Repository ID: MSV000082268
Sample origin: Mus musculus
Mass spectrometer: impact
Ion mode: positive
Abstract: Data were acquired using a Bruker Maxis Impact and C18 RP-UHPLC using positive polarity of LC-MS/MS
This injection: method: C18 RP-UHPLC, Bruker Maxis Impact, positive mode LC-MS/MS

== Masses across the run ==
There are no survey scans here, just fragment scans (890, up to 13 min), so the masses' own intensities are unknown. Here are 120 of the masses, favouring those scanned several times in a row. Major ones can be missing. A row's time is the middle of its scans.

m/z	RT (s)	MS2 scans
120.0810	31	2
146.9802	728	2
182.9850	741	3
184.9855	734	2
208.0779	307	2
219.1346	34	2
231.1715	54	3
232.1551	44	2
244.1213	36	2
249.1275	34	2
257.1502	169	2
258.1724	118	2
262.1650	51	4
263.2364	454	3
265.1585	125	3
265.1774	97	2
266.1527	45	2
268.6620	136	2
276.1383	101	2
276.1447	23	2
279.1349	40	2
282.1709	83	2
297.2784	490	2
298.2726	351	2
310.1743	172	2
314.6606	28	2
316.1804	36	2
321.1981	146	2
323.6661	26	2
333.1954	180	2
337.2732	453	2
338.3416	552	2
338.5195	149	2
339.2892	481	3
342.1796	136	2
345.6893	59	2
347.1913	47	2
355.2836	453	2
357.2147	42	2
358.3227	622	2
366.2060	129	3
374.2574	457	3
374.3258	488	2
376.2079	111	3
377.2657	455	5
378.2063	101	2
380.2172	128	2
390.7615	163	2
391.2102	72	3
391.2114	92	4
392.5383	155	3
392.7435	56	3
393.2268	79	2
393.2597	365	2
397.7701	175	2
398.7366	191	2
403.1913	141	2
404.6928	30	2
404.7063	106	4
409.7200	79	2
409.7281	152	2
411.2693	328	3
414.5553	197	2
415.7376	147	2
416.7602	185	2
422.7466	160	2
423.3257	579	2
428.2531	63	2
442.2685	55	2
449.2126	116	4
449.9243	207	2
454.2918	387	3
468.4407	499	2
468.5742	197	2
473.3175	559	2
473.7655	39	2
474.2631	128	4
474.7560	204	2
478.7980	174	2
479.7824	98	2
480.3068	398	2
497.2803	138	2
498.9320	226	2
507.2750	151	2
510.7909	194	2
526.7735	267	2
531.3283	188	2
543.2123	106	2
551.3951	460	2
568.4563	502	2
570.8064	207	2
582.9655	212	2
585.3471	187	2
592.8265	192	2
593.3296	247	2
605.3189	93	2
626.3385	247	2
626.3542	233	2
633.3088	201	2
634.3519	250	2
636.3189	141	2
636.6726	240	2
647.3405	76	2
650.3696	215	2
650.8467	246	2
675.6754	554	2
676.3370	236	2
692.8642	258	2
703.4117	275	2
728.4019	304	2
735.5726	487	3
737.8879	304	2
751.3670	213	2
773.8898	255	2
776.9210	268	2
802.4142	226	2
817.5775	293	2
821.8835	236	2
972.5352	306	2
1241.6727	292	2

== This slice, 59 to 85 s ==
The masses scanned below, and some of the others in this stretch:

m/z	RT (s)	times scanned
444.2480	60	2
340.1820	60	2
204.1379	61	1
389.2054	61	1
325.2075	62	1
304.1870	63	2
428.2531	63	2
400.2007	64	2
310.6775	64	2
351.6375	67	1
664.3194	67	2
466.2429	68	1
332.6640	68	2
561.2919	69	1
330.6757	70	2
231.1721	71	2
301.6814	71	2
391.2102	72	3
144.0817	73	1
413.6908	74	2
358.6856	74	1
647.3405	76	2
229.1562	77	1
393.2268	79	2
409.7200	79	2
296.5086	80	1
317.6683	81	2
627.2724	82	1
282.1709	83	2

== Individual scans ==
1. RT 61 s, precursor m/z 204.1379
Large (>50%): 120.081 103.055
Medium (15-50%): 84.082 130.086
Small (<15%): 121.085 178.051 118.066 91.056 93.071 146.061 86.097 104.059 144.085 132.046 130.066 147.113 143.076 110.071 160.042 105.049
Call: Ranked ion formulas (unconfirmed): C13H18NO+, score 0.87. If right, neutral C13H17NO, [M+H]+. Assuming C13H18NO+: fragments: 132.046 C8H6NO+, 118.066 C8H8N+, 103.055 C8H7+, 93.071 C7H9+, 86.097 C5H12N+, 84.082 C5H10N+. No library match.

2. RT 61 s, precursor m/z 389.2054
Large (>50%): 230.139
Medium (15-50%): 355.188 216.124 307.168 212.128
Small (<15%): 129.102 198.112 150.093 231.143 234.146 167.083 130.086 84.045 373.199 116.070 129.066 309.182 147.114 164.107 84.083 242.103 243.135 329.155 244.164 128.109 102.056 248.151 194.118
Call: Ion C16H29N4O7+, likely [M+H]+ of C16H28N4O7; structure open. (p = 0.86).
Peaks: 244.164 C11H22N3O3+; 242.103 C11H16NO5+; 230.139 C11H20NO4+; 212.128 C11H18NO3+; 198.112 C10H16NO3+; 194.118 C11H16NO2+; 167.083 C8H11N2O2+; 164.107 C10H14NO+; 147.114 C6H15N2O2+; 130.086 C6H12NO2+; 129.102 C6H13N2O+; 129.066 C5H9N2O2+; 116.070 C5H10NO2+; 102.056 C4H8NO2+; 84.045 C4H6NO+
Ranked candidates for C16H28N4O7 [M+H]+: Glu-Gln-Leu, CC(C)CC(NC(=O)C(CCC(N)=O)NC(=O)C(N)CCC(=O)O)C(=O)O 0.07; Gln-Glu-Ile, CCC(C)C(NC(=O)C(CCC(=O)O)NC(=O)C(N)CCC(N)=O)C(=O)O 0.04; not listed 0.89

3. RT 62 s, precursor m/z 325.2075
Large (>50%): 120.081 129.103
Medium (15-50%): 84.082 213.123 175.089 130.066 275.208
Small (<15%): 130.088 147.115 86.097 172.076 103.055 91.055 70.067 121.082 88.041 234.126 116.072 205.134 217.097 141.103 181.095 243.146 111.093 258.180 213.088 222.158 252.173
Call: Fragments with one fitting formula: 116.072 C5H10NO2+, 86.097 C5H12N+, 84.082 C5H10N+. Commonly read as 84.082 (lysine or pipecolate immonium), though other structures fit. Formula: undetermined. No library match.

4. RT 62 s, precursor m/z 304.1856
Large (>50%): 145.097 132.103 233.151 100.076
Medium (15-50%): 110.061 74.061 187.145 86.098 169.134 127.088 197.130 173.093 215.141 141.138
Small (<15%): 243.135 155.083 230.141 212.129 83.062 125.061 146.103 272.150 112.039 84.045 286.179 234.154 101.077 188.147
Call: Ion C13H26N3O5+, likely [M+H]+ of C13H25N3O5; structure open. A better scan would help confirm this. (p = 0.85).
Peaks: 243.135 C11H19N2O4+ (loss of C2H7NO); 212.129 C11H18NO3+ (loss of C2H8N2O2); 197.130 C10H17N2O2+; 187.145 C9H19N2O2+; 173.093 C7H13N2O3+; 169.134 C9H17N2O+; 145.097 C6H13N2O2+; 141.138 C8H17N2+; 132.103 C6H14NO2+; 127.088 C6H11N2O+; 125.061 C7H9O2+; 112.039 C5H6NO2+; 110.061 C6H8NO+; 100.076 C5H10NO+; 86.098 C5H12N+; 84.045 C4H6NO+; 74.061 C3H8NO+
Ranked candidates for C13H25N3O5 [M+H]+: Ala-Thr-Leu, CC(C)CC(NC(=O)C(NC(=O)C(C)N)C(C)O)C(=O)O 0.14; Ala-Thr-Ile, CCC(C)C(NC(=O)C(NC(=O)C(C)N)C(C)O)C(=O)O 0.05; not listed 0.81

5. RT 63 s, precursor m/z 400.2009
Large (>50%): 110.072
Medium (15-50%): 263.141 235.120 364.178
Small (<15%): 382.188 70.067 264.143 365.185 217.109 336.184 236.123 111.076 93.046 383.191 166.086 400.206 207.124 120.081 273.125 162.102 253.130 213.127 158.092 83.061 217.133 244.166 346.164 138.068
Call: [M+H]+ of C20H25N5O4; probably NC(Cc1cnc[nH]1)C(=O)N1CCCC1C(=O)NC(Cc1ccccc1)C(=O)O or a near isomer. (p = 0.76). Likely class: Polypeptides.
Peaks: 382.188 C20H24N5O3+ (loss of H2O); 364.178 C20H22N5O2+ (loss of 2 H2O); 336.184 C19H22N5O+ (loss of CH2O2 + H2O); 93.046 C5H5N2+

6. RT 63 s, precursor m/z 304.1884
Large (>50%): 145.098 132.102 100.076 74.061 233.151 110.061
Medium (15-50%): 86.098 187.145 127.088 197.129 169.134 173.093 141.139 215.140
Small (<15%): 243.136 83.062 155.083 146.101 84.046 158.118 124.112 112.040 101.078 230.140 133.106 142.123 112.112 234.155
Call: Ion C13H26N3O5+, likely [M+H]+ of C13H25N3O5; structure open. (p = 0.95). Likely class: Polypeptides.
Peaks: 243.136 C11H19N2O4+ (loss of C2H7NO); 230.140 C11H20NO4+ (loss of C2H6N2O); 215.140 C10H19N2O3+ (loss of C3H7NO2); 197.129 C10H17N2O2+; 187.145 C9H19N2O2+; 173.093 C7H13N2O3+; 169.134 C9H17N2O+; 158.118 C8H16NO2+; 145.098 C6H13N2O2+; 142.123 C8H16NO+; 141.139 C8H17N2+; 132.102 C6H14NO2+; 127.088 C6H11N2O+; 124.112 C8H14N+; 112.112 C7H14N+; 112.040 C5H6NO2+; 110.061 C6H8NO+; 100.076 C5H10NO+; 86.098 C5H12N+; 84.046 C4H6NO+; 83.062 C4H7N2+; 74.061 C3H8NO+
Ranked candidates for C13H25N3O5 [M+H]+: Ala-Thr-Leu, CC(C)CC(NC(=O)C(NC(=O)C(C)N)C(C)O)C(=O)O 0.10; Thr-Ala-Leu, CC(C)CC(NC(=O)C(C)NC(=O)C(N)C(C)O)C(=O)O 0.06; Ala-Thr-Ile, CCC(C)C(NC(=O)C(NC(=O)C(C)N)C(C)O)C(=O)O 0.04; not listed 0.80

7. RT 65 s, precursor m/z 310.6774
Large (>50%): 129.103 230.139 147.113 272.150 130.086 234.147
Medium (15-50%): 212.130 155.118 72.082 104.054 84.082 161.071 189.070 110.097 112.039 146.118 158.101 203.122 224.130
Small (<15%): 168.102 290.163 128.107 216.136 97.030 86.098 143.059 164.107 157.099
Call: Fragments with one fitting formula: 110.097 C7H12N+, 97.030 C5H5O2+, 86.098 C5H12N+, 84.082 C5H10N+, 72.082 C4H10N+. Commonly read as 84.082 (lysine or pipecolate immonium), though other structures fit. Formula: undetermined. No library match.

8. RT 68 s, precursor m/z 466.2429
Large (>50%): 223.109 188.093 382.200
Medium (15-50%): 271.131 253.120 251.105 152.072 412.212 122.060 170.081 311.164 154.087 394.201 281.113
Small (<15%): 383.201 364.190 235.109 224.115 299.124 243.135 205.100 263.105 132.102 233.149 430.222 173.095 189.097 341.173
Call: Neutral losses: 2 H2O to 430.222, 3 H2O to 412.212. Formula: undetermined. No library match.

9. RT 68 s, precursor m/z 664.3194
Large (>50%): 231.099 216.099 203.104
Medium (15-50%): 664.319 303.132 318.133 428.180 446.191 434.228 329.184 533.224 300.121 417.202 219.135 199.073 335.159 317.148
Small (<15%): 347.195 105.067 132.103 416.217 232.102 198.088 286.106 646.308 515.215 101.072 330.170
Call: Ion C26H46N7O13+, likely [M+H]+ of C26H45N7O13; structure open. (p = 0.94). Likely class: Carboxylic acids and derivatives.
Peaks: 664.319 precursor; 646.308 C26H44N7O12+ (loss of H2O); 417.202 C15H33N2O11+; 132.103 C6H14NO2+; 105.067 C3H9N2O2+; 101.072 C4H9N2O+
Ranked candidates for C26H45N7O13 [M+H]+: CC(C)CC(NC(=O)C(CO)NC(=O)C(CCC(N)=O)NC(=O)C(CO)NC(=O)C(CCC(=O)O)NC(=O)C(N)C(C)O)C(=O)O (in silico) 0.13; not listed 0.87

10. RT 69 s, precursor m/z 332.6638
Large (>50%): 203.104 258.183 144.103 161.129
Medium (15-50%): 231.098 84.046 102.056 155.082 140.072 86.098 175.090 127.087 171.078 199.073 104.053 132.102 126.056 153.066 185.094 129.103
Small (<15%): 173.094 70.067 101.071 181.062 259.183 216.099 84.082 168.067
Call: Fragments with one fitting formula: 126.056 C6H8NO2+, 101.071 C4H9N2O+, 86.098 C5H12N+, 84.082 C5H10N+, 84.046 C4H6NO+. Commonly read as 86.098 (leucine or isoleucine immonium), 84.046 (glutamate or glutamine fragment), though other structures fit. Formula: undetermined. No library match.

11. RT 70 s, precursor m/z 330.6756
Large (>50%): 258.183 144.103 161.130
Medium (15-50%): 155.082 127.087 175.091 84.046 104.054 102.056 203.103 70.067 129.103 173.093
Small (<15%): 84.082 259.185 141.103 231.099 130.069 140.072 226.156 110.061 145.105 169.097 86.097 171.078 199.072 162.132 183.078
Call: Fragments with one fitting formula: 110.061 C6H8NO+, 102.056 C4H8NO2+, 84.082 C5H10N+, 84.046 C4H6NO+. Commonly read as 84.046 (glutamate or glutamine fragment), though other structures fit. Formula: undetermined. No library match.

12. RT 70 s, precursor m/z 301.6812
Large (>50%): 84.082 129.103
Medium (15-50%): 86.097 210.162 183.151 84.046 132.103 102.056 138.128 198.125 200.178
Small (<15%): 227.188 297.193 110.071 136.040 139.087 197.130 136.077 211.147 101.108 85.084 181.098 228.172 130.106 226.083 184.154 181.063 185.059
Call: Fragments with one fitting formula: 101.108 C5H13N2+, 86.097 C5H12N+, 84.082 C5H10N+. Commonly read as 86.097 (leucine or isoleucine immonium), 84.082 (lysine or pipecolate immonium), though other structures fit. Formula: undetermined. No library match.

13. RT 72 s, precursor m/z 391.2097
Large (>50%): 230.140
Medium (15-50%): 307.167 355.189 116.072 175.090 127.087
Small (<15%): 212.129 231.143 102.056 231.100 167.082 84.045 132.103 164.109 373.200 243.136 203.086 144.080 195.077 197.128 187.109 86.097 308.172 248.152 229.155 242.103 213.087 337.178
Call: Ion C17H31N2O8+, likely [M+H]+ of C17H30N2O8; structure open. (p = 0.84). Likely class: Carboxylic acids and derivatives.
Peaks: 337.178 C17H25N2O5+ (loss of 3 H2O); 307.167 C16H23N2O4+; 243.136 C16H19O2+; 231.100 C14H15O3+; 229.155 C11H21N2O3+; 213.087 C9H13N2O4+; 212.129 C11H18NO3+; 203.086 C16H11+; 197.128 C10H17N2O2+; 195.077 C9H11N2O3+; 187.109 C8H15N2O3+; 167.082 C8H11N2O2+; 144.080 C10H10N+; 132.103 C6H14NO2+; 127.087 C6H11N2O+; 116.072 C5H10NO2+; 102.056 C4H8NO2+; 86.097 C5H12N+; 84.045 C4H6NO+
Ranked candidates for C17H30N2O8 [M+H]+: CC(C)CC(NCC(=O)C(O)C(O)C(O)CO)C(=O)N1CCCC1C(=O)O (in silico) 0.15; not listed 0.85

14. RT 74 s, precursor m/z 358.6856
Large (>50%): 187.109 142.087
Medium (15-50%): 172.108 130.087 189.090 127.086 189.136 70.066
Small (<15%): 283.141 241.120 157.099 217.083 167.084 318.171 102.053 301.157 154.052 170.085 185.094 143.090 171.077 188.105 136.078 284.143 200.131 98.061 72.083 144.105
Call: Fragments with one fitting formula: 102.053 C4H8NO2+, 98.061 C5H8NO+, 70.066 C4H8N+. Commonly read as 70.066 (proline immonium), though other structures fit. Formula: undetermined. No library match.

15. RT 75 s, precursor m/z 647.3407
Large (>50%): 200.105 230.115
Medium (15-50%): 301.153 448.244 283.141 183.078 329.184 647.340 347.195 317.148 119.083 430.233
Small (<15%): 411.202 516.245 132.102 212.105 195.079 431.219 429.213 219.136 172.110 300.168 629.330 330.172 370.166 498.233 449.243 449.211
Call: Ion C26H47N8O11+, likely [M+H]+ of C26H46N8O11; structure open. (p = 0.94). Likely class: Carboxylic acids and derivatives.
Peaks: 647.340 precursor; 629.330 C26H45N8O10+ (loss of H2O); 212.105 C14H14NO+; 195.079 C14H11O+; 132.102 C6H14NO2+; 119.083 C4H11N2O2+
Ranked candidates for C26H46N8O11 [M+H]+: CC(C)CC(NC(=O)C(CO)NC(=O)C(CCC(N)=O)NC(=O)C(NC(=O)C(CCC(N)=O)NC(=O)C(C)N)C(C)O)C(=O)O (in silico) 0.19; not listed 0.81

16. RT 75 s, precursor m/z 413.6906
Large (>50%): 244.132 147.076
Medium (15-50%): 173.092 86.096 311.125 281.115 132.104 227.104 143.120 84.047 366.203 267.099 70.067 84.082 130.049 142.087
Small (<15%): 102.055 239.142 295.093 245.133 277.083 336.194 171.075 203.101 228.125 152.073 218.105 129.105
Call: Fragments with one fitting formula: 102.055 C4H8NO2+, 86.096 C5H12N+, 84.082 C5H10N+. Commonly read as 86.096 (leucine or isoleucine immonium), 84.082 (lysine or pipecolate immonium), though other structures fit. Formula: undetermined. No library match.

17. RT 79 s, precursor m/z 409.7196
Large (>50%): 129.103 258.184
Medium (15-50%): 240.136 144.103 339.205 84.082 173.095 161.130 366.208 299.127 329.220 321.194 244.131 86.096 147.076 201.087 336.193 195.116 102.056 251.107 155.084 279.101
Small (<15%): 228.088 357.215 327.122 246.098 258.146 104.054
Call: Fragments with one fitting formula: 129.103 C6H13N2O+, 102.056 C4H8NO2+, 86.096 C5H12N+, 84.082 C5H10N+. Commonly read as 86.096 (leucine or isoleucine immonium), 84.082 (lysine or pipecolate immonium), though other structures fit. Formula: undetermined. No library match.

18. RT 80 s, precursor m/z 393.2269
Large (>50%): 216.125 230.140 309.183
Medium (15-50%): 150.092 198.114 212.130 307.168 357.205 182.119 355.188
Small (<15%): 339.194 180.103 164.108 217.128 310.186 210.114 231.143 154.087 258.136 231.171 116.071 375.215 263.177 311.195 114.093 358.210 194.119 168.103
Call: Ion C17H33N2O8+, likely [M+H]+ of C17H32N2O8; structure open. (p = 0.97). Likely class: Carboxylic acids and derivatives.
Peaks: 375.215 C17H31N2O7+ (loss of H2O); 357.205 C17H29N2O6+ (loss of 2 H2O); 339.194 C17H27N2O5+ (loss of 3 H2O); 311.195 C16H27N2O4+; 263.177 C15H23N2O2+; 231.171 C11H23N2O3+; 194.119 C11H16NO2+; 182.119 C10H16NO2+; 180.103 C10H14NO2+; 164.108 C10H14NO+; 154.087 C8H12NO2+; 150.092 C9H12NO+; 116.071 C5H10NO2+; 114.093 C6H12NO+

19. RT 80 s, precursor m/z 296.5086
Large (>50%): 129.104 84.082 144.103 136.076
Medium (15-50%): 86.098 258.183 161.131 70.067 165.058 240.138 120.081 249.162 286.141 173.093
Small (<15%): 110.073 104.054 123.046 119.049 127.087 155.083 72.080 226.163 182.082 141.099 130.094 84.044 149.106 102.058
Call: Fragments with one fitting formula: 84.082 C5H10N+, 84.044 C4H6NO+, 72.080 C4H10N+. Commonly read as 84.082 (lysine or pipecolate immonium), though other structures fit. Formula: undetermined. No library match.

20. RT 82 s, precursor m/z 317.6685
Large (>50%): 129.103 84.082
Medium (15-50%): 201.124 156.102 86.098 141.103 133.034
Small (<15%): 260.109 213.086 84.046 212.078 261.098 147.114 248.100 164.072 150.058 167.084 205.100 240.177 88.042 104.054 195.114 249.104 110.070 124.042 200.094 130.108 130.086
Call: Fragments with one fitting formula: 86.098 C5H12N+, 84.082 C5H10N+, 84.046 C4H6NO+. Commonly read as 86.098 (leucine or isoleucine immonium), 84.082 (lysine or pipecolate immonium), though other structures fit. Formula: undetermined. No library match.

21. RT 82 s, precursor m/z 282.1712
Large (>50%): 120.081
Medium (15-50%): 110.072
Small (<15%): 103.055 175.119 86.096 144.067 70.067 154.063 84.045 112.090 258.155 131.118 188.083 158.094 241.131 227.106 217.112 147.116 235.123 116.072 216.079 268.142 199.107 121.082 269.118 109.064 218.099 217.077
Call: Fragments with one fitting formula: 86.096 C5H12N+, 84.045 C4H6NO+. Ranked ion formulas (unconfirmed): C15H24NO4+, score 0.10. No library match.

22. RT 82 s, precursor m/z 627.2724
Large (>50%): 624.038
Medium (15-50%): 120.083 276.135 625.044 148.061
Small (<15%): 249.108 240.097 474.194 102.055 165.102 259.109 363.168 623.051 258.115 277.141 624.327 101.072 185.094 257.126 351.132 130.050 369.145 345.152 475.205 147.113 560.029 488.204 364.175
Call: Fragments with one fitting formula: 102.055 C4H8NO2+, 101.072 C4H9N2O+. Formula: undetermined. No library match.

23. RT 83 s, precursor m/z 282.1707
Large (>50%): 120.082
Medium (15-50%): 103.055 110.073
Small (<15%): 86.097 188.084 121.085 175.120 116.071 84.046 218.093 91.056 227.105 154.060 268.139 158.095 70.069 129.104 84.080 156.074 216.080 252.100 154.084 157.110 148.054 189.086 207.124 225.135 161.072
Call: Fragments with one fitting formula: 116.071 C5H10NO2+, 86.097 C5H12N+. Ranked ion formulas (unconfirmed): C15H24NO4+, score 0.40. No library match.

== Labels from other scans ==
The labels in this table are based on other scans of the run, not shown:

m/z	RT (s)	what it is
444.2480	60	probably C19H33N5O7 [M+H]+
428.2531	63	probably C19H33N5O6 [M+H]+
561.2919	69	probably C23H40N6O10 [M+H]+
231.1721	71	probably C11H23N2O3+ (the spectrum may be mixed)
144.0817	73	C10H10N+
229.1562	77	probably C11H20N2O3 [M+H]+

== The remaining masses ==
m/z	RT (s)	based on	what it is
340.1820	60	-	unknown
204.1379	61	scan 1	unknown
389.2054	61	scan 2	probably C16H28N4O7 [M+H]+
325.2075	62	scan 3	unknown
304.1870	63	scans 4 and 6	probably C13H25N3O5 [M+H]+
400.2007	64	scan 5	likely NC(Cc1cnc[nH]1)C(=O)N1CCCC1C(=O)NC(Cc1ccccc1)C(=O)O or an isomer, C20H25N5O4 [M+H]+
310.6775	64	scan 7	unknown
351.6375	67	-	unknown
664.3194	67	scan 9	probably C26H45N7O13 [M+H]+
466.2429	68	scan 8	unknown
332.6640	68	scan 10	unknown
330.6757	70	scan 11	unknown
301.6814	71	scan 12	unknown
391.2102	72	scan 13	probably C17H30N2O8 [M+H]+
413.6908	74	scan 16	unknown
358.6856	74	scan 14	unknown
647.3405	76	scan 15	probably C26H46N8O11 [M+H]+
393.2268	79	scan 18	probably C17H32N2O8 [M+H]+
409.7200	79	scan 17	unknown
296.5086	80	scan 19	unknown
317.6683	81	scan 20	unknown
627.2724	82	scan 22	unknown
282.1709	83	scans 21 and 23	unknown